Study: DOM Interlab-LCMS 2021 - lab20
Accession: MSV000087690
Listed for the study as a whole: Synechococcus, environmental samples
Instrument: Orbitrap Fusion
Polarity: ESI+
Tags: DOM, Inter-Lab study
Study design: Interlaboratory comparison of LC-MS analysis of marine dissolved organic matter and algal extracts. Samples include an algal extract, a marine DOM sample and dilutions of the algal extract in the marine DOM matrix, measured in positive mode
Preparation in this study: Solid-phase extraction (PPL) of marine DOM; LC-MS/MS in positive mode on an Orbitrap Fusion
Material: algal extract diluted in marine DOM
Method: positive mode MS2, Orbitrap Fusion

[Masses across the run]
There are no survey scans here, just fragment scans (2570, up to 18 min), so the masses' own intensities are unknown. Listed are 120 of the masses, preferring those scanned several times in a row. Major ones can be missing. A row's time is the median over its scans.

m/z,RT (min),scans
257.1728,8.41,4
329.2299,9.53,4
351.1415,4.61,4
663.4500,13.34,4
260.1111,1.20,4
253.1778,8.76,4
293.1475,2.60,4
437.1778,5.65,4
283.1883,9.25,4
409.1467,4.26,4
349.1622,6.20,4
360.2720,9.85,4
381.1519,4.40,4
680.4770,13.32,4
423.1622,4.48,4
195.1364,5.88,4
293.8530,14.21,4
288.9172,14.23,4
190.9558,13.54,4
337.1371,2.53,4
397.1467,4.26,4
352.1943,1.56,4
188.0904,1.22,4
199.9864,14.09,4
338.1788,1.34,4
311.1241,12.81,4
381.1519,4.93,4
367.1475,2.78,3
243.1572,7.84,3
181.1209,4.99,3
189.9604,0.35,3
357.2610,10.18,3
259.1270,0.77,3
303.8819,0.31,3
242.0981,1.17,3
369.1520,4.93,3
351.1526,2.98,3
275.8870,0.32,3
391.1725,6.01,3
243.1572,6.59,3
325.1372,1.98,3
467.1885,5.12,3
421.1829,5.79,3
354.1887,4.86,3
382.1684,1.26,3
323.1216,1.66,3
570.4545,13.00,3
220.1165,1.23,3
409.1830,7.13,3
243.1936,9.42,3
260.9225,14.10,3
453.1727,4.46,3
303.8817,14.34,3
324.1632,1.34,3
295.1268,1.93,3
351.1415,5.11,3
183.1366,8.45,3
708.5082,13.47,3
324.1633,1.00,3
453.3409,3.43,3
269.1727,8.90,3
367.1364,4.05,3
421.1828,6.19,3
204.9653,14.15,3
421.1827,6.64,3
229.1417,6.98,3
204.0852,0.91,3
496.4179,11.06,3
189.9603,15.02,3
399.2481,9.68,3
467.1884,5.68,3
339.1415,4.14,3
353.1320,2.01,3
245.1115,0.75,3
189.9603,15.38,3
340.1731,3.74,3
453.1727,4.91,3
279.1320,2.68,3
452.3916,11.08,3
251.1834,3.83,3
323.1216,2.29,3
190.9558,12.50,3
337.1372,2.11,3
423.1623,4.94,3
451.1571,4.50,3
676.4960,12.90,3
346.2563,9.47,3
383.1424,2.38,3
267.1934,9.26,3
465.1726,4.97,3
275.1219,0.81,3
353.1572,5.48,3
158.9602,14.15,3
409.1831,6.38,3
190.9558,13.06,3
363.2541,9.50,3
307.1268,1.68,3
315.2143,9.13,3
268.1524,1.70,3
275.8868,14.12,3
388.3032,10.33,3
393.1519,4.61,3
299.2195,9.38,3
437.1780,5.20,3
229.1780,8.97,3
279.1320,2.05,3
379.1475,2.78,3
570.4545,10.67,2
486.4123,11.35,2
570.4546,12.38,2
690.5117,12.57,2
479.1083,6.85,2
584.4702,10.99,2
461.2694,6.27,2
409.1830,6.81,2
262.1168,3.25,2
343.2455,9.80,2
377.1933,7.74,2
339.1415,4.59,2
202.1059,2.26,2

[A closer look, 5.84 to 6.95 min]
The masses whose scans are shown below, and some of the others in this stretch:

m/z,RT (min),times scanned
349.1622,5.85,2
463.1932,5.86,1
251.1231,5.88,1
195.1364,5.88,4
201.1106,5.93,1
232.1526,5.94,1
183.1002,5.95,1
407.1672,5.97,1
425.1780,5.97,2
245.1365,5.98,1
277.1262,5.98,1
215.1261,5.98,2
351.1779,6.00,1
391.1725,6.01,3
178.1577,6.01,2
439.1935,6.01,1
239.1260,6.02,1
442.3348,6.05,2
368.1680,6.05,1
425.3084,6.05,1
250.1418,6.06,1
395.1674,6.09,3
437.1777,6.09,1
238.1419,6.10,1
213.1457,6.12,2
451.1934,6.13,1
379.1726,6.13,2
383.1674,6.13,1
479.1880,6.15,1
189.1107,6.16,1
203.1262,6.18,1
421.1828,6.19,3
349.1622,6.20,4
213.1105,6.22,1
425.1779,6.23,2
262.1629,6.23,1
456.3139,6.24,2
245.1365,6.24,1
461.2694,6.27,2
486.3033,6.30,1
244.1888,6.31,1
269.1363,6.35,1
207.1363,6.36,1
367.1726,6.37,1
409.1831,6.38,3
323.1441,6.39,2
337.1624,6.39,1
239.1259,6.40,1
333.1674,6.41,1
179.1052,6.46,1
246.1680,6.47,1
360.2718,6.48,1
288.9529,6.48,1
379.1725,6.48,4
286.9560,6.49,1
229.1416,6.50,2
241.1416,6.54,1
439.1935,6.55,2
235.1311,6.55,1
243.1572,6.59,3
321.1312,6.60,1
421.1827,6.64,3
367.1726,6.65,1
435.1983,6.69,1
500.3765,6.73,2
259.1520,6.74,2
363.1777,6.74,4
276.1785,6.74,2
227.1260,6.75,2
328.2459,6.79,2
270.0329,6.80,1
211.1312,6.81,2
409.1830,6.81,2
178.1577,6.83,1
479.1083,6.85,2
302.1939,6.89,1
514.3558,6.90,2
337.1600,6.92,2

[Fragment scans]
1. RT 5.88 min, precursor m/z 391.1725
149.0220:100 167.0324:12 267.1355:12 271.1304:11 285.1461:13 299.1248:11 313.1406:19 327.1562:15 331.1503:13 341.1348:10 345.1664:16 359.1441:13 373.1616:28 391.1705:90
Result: The ion is C21H27O7+. (p = 1.00).
Peak formulas, by exact mass: 391.1705 C21H27O7+ precursor; 373.1616 C21H25O6+; 345.1664 C20H25O5+; 341.1348 C20H21O5+; 331.1503 C19H23O5+; 327.1562 C20H23O4+; 313.1406 C19H21O4+; 299.1248 C18H19O4+; 285.1461 C18H21O3+; 271.1304 C17H19O3+; 267.1355 C18H19O2+; 167.0324 C8H7O4+; 149.0220 C8H5O3+

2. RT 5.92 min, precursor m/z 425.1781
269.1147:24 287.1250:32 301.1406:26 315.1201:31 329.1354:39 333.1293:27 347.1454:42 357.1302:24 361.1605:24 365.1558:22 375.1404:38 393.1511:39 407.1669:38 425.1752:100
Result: Likely formula C21H28O9 ([M+H]+, ion C21H29O9+). (p = 0.94).
Peak formulas, by exact mass: 425.1752 C21H29O9+ precursor; 407.1669 C21H27O8+; 393.1511 C20H25O8+; 375.1404 C20H23O7+; 365.1558 C19H25O7+; 361.1605 C20H25O6+; 357.1302 C20H21O6+; 347.1454 C19H23O6+; 333.1293 C18H21O6+; 329.1354 C19H21O5+; 315.1201 C18H19O5+; 301.1406 C18H21O4+; 287.1250 C17H19O4+

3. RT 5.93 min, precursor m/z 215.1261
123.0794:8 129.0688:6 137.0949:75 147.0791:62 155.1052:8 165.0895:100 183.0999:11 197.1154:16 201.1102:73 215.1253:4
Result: The ion is C11H19O4+. (p = 1.00).
Peak formulas, by exact mass: 215.1253 C11H19O4+ precursor; 201.1102 C10H17O4+; 197.1154 C11H17O3+; 183.0999 C10H15O3+; 165.0895 C10H13O2+; 155.1052 C9H15O2+; 147.0791 C10H11O+; 137.0949 C9H13O+; 129.0688 C10H9+; 123.0794 C8H11O+

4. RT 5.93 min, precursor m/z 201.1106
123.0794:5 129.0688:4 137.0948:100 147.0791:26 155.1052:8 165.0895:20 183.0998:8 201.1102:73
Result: The ion is C10H17O4+. (p = 1.00).
Peak formulas, by exact mass: 201.1102 C10H17O4+ precursor; 183.0998 C10H15O3+; 165.0895 C10H13O2+; 155.1052 C9H15O2+; 147.0791 C10H11O+; 137.0948 C9H13O+; 123.0794 C8H11O+

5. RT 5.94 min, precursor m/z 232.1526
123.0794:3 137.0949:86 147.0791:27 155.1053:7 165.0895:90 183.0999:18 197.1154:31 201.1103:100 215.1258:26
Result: The ion is C11H22NO4+. (p = 1.00).
Peak formulas, by exact mass: 215.1258 C11H19O4+; 201.1103 C10H17O4+; 197.1154 C11H17O3+; 183.0999 C10H15O3+; 165.0895 C10H13O2+; 155.1053 C9H15O2+; 147.0791 C10H11O+; 137.0949 C9H13O+

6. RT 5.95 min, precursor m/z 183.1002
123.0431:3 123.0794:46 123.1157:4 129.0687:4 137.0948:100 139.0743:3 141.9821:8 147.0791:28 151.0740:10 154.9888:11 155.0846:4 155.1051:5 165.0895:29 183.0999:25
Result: The ion is C10H15O3+. (p = 1.00).
Peak formulas, by exact mass: 183.0999 C10H15O3+ precursor; 165.0895 C10H13O2+; 155.1051 C9H15O2+; 151.0740 C9H11O2+; 147.0791 C10H11O+; 137.0948 C9H13O+; 123.0794 C8H11O+

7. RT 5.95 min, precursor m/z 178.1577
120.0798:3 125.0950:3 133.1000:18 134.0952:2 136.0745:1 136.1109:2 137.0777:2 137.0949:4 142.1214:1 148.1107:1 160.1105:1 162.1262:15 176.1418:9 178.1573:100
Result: Likely formula C12H19N ([M+H]+, ion C12H20N+). (p = 0.97).
Chance of each structure for C12H19N [M+H]+: 2,6-Diisopropylaniline, CC(C)c1cccc(C(C)C)c1N: 30%; other: 70%
Peak formulas, by exact mass: 178.1573 C12H20N+ precursor; 162.1262 C11H16N+; 148.1107 C10H14N+; 136.1109 C9H14N+; 134.0952 C9H12N+; 133.1000 C10H13+; 120.0798 C8H10N+

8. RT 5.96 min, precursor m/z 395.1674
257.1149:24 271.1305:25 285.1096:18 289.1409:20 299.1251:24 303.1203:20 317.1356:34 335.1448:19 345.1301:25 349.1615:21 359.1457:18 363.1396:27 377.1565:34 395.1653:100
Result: Likely formula C20H26O8 ([M+H]+, ion C20H27O8+). (p = 0.94).
Peak formulas, by exact mass: 395.1653 C20H27O8+ precursor; 377.1565 C20H25O7+; 363.1396 C19H23O7+; 359.1457 C20H23O6+; 349.1615 C19H25O6+; 345.1301 C19H21O6+; 317.1356 C18H21O5+; 303.1203 C17H19O5+; 299.1251 C18H19O4+; 289.1409 C17H21O4+; 285.1096 C17H17O4+; 271.1305 C17H19O3+; 257.1149 C16H17O3+

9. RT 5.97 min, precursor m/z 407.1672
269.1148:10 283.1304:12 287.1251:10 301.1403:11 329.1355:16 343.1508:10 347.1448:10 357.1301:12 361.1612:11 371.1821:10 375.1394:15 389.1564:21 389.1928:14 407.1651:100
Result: The ion is C21H27O8+. (p = 1.00).
Peak formulas, by exact mass: 407.1651 C21H27O8+ precursor; 389.1564 C21H25O7+; 375.1394 C20H23O7+; 361.1612 C20H25O6+; 357.1301 C20H21O6+; 347.1448 C19H23O6+; 343.1508 C20H23O5+; 329.1355 C19H21O5+; 301.1403 C18H21O4+; 287.1251 C17H19O4+; 283.1304 C18H19O3+; 269.1148 C17H17O3+

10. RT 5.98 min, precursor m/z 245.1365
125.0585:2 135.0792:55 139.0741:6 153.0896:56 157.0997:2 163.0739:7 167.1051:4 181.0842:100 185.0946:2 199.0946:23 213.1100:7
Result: Likely formula C12H20O5 ([M+H]+, ion C12H21O5+). (p = 0.97).
Peak formulas, by exact mass: 213.1100 C11H17O4+; 199.0946 C10H15O4+; 181.0842 C10H13O3+; 163.0739 C10H11O2+; 153.0896 C9H13O2+; 139.0741 C8H11O2+; 135.0792 C9H11O+

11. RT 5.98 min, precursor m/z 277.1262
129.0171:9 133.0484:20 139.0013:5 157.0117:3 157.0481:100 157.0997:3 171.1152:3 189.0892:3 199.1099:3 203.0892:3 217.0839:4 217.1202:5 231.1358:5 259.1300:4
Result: Tentatively Triethyl citrate, CCOC(=O)CC(O)(CC(=O)OCC)C(=O)OCC (C12H20O7, [M+H]+). (p = 0.61).
Chance of each structure for C12H20O7 [M+H]+: Triethyl citrate, CCOC(=O)CC(O)(CC(=O)OCC)C(=O)OCC: 61%; other: 39%
Peak formulas, by exact mass: 157.0481 C7H9O4+; 133.0484 C5H9O4+; 129.0171 C5H5O4+

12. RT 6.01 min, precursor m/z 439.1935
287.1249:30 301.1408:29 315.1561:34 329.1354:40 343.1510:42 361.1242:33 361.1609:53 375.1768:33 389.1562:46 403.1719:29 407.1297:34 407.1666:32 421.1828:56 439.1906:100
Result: Likely formula C22H30O9 ([M+H]+, ion C22H31O9+). (p = 0.83).
Peak formulas, by exact mass: 439.1906 C22H31O9+ precursor; 421.1828 C22H29O8+; 407.1666 C21H27O8+; 403.1719 C22H27O7+; 389.1562 C21H25O7+; 375.1768 C21H27O6+; 361.1609 C20H25O6+; 361.1242 C19H21O7+; 343.1510 C20H23O5+; 329.1354 C19H21O5+; 315.1561 C19H23O4+; 301.1408 C18H21O4+; 287.1249 C17H19O4+

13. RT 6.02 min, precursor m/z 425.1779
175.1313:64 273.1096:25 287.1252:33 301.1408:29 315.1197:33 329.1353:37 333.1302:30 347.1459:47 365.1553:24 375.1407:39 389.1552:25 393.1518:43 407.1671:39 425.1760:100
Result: Likely formula C21H28O9 ([M+H]+, ion C21H29O9+). (p = 0.93).
Peak formulas, by exact mass: 425.1760 C21H29O9+ precursor; 407.1671 C21H27O8+; 393.1518 C20H25O8+; 389.1552 C21H25O7+; 375.1407 C20H23O7+; 365.1553 C19H25O7+; 347.1459 C19H23O6+; 333.1302 C18H21O6+; 329.1353 C19H21O5+; 315.1197 C18H19O5+; 301.1408 C18H21O4+; 287.1252 C17H19O4+; 273.1096 C16H17O4+; 175.1313 C9H19O3+

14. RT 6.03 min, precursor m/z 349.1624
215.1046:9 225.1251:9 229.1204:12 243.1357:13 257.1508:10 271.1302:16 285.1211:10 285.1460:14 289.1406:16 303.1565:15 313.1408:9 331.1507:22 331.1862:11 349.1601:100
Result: The ion is C19H25O6+. (p = 1.00).
Peak formulas, by exact mass: 349.1601 C19H25O6+ precursor; 331.1507 C19H23O5+; 313.1408 C19H21O4+; 303.1565 C18H23O4+; 289.1406 C17H21O4+; 285.1460 C18H21O3+; 271.1302 C17H19O3+; 257.1508 C17H21O2+; 243.1357 C16H19O2+; 229.1204 C15H17O2+; 225.1251 C16H17O+; 215.1046 C14H15O2+

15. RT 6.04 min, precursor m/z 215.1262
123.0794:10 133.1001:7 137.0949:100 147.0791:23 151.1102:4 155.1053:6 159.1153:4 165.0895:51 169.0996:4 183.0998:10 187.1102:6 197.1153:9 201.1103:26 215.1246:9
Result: Likely formula C11H18O4 ([M+H]+, ion C11H19O4+). (p = 0.93).
Peak formulas, by exact mass: 215.1246 C11H19O4+ precursor; 201.1103 C10H17O4+; 197.1153 C11H17O3+; 183.0998 C10H15O3+; 165.0895 C10H13O2+; 155.1053 C9H15O2+; 147.0791 C10H11O+; 137.0949 C9H13O+; 133.1001 C10H13+; 123.0794 C8H11O+

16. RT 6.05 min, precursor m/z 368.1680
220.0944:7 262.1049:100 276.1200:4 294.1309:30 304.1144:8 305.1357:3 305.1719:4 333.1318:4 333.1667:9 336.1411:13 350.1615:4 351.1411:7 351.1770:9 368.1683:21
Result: Tentative composition C18H26NO7+. (p = 0.62).
Peak formulas, by exact mass: 368.1683 C18H26NO7+ precursor; 351.1411 C18H23O7+; 336.1411 C17H22NO6+; 304.1144 C16H18NO5+; 294.1309 C15H20NO5+; 262.1049 C14H16NO4+; 220.0944 C12H14NO3+

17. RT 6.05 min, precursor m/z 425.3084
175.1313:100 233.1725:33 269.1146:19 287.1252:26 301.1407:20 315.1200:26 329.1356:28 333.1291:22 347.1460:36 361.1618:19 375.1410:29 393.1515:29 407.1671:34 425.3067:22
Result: Tentative composition C21H45O8+. A better scan would help confirm this. Much of the strong signal is not assigned to this ion.

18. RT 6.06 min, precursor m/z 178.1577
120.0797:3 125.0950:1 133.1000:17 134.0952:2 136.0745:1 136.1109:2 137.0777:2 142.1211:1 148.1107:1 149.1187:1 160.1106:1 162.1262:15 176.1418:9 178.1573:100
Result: Likely formula C12H19N ([M+H]+, ion C12H20N+). (p = 0.98).
Chance of each structure for C12H19N [M+H]+: 2,6-Diisopropylaniline, CC(C)c1cccc(C(C)C)c1N: 31%; other: 69%
Peak formulas, by exact mass: 178.1573 C12H20N+ precursor; 162.1262 C11H16N+; 148.1107 C10H14N+; 136.1109 C9H14N+; 134.0952 C9H12N+; 133.1000 C10H13+; 120.0797 C8H10N+

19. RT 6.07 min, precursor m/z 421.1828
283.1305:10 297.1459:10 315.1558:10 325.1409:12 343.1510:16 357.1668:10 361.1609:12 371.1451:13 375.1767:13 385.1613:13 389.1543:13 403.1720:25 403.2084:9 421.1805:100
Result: The ion is C22H29O8+. (p = 1.00).
Peak formulas, by exact mass: 421.1805 C22H29O8+ precursor; 403.1720 C22H27O7+; 385.1613 C22H25O6+; 375.1767 C21H27O6+; 371.1451 C21H23O6+; 361.1609 C20H25O6+; 357.1668 C21H25O5+; 343.1510 C20H23O5+; 325.1409 C20H21O4+; 315.1558 C19H23O4+; 297.1459 C19H21O3+; 283.1305 C18H19O3+

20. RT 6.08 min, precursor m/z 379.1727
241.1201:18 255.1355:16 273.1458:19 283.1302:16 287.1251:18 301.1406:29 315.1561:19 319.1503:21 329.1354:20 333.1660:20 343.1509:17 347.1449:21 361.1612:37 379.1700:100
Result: The ion is C20H27O7+. (p = 1.00).
Peak formulas, by exact mass: 379.1700 C20H27O7+ precursor; 361.1612 C20H25O6+; 347.1449 C19H23O6+; 343.1509 C20H23O5+; 333.1660 C19H25O5+; 329.1354 C19H21O5+; 319.1503 C18H23O5+; 315.1561 C19H23O4+; 301.1406 C18H21O4+; 287.1251 C17H19O4+; 283.1302 C18H19O3+; 273.1458 C17H21O3+; 255.1355 C17H19O2+; 241.1201 C16H17O2+

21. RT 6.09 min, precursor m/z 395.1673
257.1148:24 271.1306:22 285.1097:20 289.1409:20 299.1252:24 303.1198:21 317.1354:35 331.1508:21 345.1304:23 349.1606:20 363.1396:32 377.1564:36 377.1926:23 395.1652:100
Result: Likely formula C20H26O8 ([M+H]+, ion C20H27O8+). (p = 0.93).
Peak formulas, by exact mass: 395.1652 C20H27O8+ precursor; 377.1564 C20H25O7+; 363.1396 C19H23O7+; 349.1606 C19H25O6+; 345.1304 C19H21O6+; 331.1508 C19H23O5+; 317.1354 C18H21O5+; 303.1198 C17H19O5+; 299.1252 C18H19O4+; 289.1409 C17H21O4+; 285.1097 C17H17O4+; 271.1306 C17H19O3+; 257.1148 C16H17O3+

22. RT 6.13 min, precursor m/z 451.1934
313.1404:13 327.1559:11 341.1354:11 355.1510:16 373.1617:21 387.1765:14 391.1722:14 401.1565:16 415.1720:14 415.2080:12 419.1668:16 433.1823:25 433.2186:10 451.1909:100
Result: Likely formula C23H30O9 ([M+H]+, ion C23H31O9+). (p = 0.87).
Peak formulas, by exact mass: 451.1909 C23H31O9+ precursor; 433.1823 C23H29O8+; 419.1668 C22H27O8+; 415.1720 C23H27O7+; 401.1565 C22H25O7+; 391.1722 C21H27O7+; 387.1765 C22H27O6+; 373.1617 C21H25O6+; 355.1510 C21H23O5+; 341.1354 C20H21O5+; 327.1559 C20H23O4+; 313.1404 C19H21O4+

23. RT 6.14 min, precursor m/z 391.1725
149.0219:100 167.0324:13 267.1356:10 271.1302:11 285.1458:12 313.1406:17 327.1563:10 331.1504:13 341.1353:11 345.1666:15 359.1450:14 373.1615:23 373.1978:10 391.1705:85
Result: The ion is C21H27O7+. (p = 1.00).
Peak formulas, by exact mass: 391.1705 C21H27O7+ precursor; 373.1615 C21H25O6+; 359.1450 C20H23O6+; 345.1666 C20H25O5+; 341.1353 C20H21O5+; 331.1504 C19H23O5+; 327.1563 C20H23O4+; 313.1406 C19H21O4+; 285.1458 C18H21O3+; 271.1302 C17H19O3+; 267.1356 C18H19O2+; 167.0324 C8H7O4+; 149.0219 C8H5O3+

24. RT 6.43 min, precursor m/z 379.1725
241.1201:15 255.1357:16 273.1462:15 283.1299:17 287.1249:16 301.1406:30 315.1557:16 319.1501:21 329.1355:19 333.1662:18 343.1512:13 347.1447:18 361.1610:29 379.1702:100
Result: Likely formula C20H26O7 ([M+H]+, ion C20H27O7+). (p = 0.89).
Peak formulas, by exact mass: 379.1702 C20H27O7+ precursor; 361.1610 C20H25O6+; 343.1512 C20H23O5+; 333.1662 C19H25O5+; 329.1355 C19H21O5+; 315.1557 C19H23O4+; 301.1406 C18H21O4+; 287.1249 C17H19O4+; 283.1299 C18H19O3+; 273.1462 C17H21O3+; 255.1357 C17H19O2+; 241.1201 C16H17O2+

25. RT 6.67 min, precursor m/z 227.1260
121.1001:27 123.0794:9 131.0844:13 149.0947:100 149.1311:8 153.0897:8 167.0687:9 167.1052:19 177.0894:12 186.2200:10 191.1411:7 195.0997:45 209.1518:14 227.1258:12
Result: The ion is C12H19O4+. A better scan would help confirm this. (p = 0.98).
Peak formulas, by exact mass: 227.1258 C12H19O4+ precursor; 195.0997 C11H15O3+; 177.0894 C11H13O2+; 167.1052 C10H15O2+; 167.0687 C9H11O3+; 153.0897 C9H13O2+; 149.1311 C11H17+; 149.0947 C10H13O+; 131.0844 C10H11+; 123.0794 C8H11O+; 121.1001 C9H13+

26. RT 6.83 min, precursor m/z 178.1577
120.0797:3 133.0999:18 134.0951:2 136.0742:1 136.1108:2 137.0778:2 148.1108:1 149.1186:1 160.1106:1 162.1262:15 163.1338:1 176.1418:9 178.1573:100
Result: Likely formula C12H19N ([M+H]+, ion C12H20N+). (p = 0.98).
Chance of each structure for C12H19N [M+H]+: 2,6-Diisopropylaniline, CC(C)c1cccc(C(C)C)c1N: 31%; other: 69%
Peak formulas, by exact mass: 178.1573 C12H20N+ precursor; 162.1262 C11H16N+; 148.1108 C10H14N+; 136.1108 C9H14N+; 134.0951 C9H12N+; 133.0999 C10H13+; 120.0797 C8H10N+

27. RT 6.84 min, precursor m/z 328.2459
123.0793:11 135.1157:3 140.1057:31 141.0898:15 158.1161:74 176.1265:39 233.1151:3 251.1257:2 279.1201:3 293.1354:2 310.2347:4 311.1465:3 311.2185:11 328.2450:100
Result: C18H33NO4, [M+H]+: CC(C)CC1NC(=O)CCCCCCCC(C)OC(=O)CC1O or an isomer (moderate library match).
Peak formulas, by exact mass: 328.2450 C18H34NO4+ precursor; 310.2347 C18H32NO3+; 176.1265 C8H18NO3+; 158.1161 C8H16NO2+; 140.1057 C8H14NO+; 135.1157 C10H15+; 123.0793 C8H11O+

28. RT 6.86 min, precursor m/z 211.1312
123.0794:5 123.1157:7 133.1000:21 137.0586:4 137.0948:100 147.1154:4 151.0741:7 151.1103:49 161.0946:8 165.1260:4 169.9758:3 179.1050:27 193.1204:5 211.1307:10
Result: The ion is C12H19O3+. (p = 1.00).
Peak formulas, by exact mass: 211.1307 C12H19O3+ precursor; 193.1204 C12H17O2+; 179.1050 C11H15O2+; 161.0946 C11H13O+; 151.1103 C10H15O+; 151.0741 C9H11O2+; 147.1154 C11H15+; 137.0948 C9H13O+; 137.0586 C8H9O2+; 133.1000 C10H13+; 123.1157 C9H15+; 123.0794 C8H11O+

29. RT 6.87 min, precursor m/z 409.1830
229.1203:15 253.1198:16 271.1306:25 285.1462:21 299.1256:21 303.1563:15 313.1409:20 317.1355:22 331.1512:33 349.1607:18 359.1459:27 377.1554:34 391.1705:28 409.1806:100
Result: Likely formula C21H28O8 ([M+H]+, ion C21H29O8+). (p = 0.95).
Peak formulas, by exact mass: 409.1806 C21H29O8+ precursor; 391.1705 C21H27O7+; 377.1554 C20H25O7+; 359.1459 C20H23O6+; 349.1607 C19H25O6+; 331.1512 C19H23O5+; 317.1355 C18H21O5+; 313.1409 C19H21O4+; 303.1563 C18H23O4+; 299.1256 C18H19O4+; 285.1462 C18H21O3+; 271.1306 C17H19O3+; 229.1203 C15H17O2+

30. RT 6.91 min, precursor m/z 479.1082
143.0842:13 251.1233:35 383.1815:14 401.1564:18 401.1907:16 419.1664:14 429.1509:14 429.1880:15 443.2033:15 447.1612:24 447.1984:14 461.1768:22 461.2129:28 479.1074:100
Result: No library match. Formula: undetermined. Fragments with one fitting formula: 143.0842 C11H11+.

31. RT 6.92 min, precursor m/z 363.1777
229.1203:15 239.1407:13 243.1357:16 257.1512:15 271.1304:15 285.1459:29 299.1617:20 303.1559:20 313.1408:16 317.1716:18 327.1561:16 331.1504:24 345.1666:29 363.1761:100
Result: The ion is C20H27O6+. (p = 1.00).
Peak formulas, by exact mass: 363.1761 C20H27O6+ precursor; 345.1666 C20H25O5+; 331.1504 C19H23O5+; 327.1561 C20H23O4+; 317.1716 C19H25O4+; 313.1408 C19H21O4+; 303.1559 C18H23O4+; 299.1617 C19H23O3+; 285.1459 C18H21O3+; 271.1304 C17H19O3+; 257.1512 C17H21O2+; 243.1357 C16H19O2+; 239.1407 C17H19O+; 229.1203 C15H17O2+

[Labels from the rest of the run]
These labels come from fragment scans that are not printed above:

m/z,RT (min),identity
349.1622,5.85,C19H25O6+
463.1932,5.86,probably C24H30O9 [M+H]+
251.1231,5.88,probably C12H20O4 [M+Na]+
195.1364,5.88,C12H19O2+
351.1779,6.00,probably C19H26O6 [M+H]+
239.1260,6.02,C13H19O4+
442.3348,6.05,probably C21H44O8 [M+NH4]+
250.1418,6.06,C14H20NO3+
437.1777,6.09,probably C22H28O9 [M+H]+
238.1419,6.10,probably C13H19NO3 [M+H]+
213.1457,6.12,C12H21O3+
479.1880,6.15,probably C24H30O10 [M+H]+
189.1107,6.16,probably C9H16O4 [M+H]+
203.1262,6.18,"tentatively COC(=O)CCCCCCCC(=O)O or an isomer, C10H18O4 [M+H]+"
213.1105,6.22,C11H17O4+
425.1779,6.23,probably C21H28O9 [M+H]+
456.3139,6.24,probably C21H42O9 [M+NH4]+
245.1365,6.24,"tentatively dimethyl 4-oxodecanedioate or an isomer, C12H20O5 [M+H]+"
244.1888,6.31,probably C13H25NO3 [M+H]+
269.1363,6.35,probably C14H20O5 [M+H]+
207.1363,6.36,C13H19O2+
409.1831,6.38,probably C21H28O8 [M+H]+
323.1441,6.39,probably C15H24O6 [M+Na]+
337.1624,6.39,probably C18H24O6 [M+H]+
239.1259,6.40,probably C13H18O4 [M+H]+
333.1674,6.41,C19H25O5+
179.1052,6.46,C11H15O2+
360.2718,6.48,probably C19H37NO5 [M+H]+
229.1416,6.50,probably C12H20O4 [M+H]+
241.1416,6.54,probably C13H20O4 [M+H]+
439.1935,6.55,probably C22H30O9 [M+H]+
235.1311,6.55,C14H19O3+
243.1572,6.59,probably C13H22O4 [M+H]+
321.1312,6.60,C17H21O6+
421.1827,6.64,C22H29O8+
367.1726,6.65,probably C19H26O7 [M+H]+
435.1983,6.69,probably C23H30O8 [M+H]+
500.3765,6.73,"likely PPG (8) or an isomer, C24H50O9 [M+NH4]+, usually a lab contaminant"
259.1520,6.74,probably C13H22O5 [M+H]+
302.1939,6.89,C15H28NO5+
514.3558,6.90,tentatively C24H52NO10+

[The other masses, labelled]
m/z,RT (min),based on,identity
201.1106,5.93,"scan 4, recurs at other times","C10H17O4+ (perhaps background, or a peak's tail)"
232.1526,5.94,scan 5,C11H22NO4+
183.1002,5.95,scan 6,C10H15O3+
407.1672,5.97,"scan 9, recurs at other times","C21H27O8+ (perhaps background, or a peak's tail)"
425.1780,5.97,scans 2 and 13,probably C21H28O9 [M+H]+
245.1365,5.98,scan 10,probably C12H20O5 [M+H]+
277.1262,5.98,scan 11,"tentatively Triethyl citrate, C12H20O7 [M+H]+, usually a lab contaminant"
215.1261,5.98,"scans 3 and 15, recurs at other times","probably C11H18O4 [M+H]+ (perhaps background, or a peak's tail)"
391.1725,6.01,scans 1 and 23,C21H27O7+
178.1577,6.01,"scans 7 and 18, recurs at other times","probably C12H19N [M+H]+ (perhaps background, or a peak's tail)"
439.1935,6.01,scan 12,probably C22H30O9 [M+H]+
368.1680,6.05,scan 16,tentatively C18H26NO7+
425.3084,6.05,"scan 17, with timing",probably [M+H]+ of the molecule that gives 442.3348 (C21H44O8)
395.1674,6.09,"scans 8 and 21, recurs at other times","probably C20H26O8 [M+H]+ (perhaps background, or a peak's tail)"
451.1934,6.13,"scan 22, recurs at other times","probably C23H30O9 [M+H]+ (perhaps background, or a peak's tail)"
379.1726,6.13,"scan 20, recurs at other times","C20H27O7+ (perhaps background, or a peak's tail)"
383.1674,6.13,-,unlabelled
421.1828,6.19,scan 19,C22H29O8+
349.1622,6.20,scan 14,C19H25O6+
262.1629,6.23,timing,probably [M+NH4]+ of the molecule that gives 245.1365 (tentatively dimethyl 4-oxodecanedioate or an isomer)
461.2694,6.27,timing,probably [M+Na]+ of the molecule that gives 456.3139 (C21H42O9)
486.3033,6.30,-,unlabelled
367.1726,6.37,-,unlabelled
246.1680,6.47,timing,probably [M+NH4]+ of the molecule that gives 229.1416 (C12H20O4)
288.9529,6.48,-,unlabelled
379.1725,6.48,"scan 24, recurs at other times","probably C20H26O7 [M+H]+ (perhaps background, or a peak's tail)"
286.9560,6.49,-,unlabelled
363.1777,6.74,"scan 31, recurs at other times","C20H27O6+ (perhaps background, or a peak's tail)"
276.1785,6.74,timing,probably [M+NH4]+ of the molecule that gives 259.1520 (C13H22O5)
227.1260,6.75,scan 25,probably C12H19O4+
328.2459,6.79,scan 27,"tentatively CC(C)CC1NC(=O)CCCCCCCC(C)OC(=O)CC1O or an isomer, C18H33NO4 [M+H]+"
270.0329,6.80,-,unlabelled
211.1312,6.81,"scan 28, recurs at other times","C12H19O3+ (perhaps background, or a peak's tail)"
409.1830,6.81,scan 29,probably C21H28O8 [M+H]+
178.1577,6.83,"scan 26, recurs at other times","probably C12H19N [M+H]+ (perhaps background, or a peak's tail)"
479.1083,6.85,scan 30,unlabelled
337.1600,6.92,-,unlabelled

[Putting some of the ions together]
- At 6.05 min, 2 masses probably come from one molecule, C21H44O8: 442.3348 [M+NH4]+ and 425.3084 [M+H]+.
- At 6.24 min, 2 masses probably come from one molecule, C21H42O9: 456.3139 [M+NH4]+ and 461.2694 [M+Na]+.
- At 6.24 min, 2 masses probably come from one molecule, tentatively dimethyl 4-oxodecanedioate or an isomer (C12H20O5): 245.1365 [M+H]+ and 262.1629 [M+NH4]+.
- At 6.50 min, 2 masses probably come from one molecule, C12H20O4: 229.1416 [M+H]+ and 246.1680 [M+NH4]+.
- At 6.74 min, 2 masses probably come from one molecule, C13H22O5: 259.1520 [M+H]+ and 276.1785 [M+NH4]+.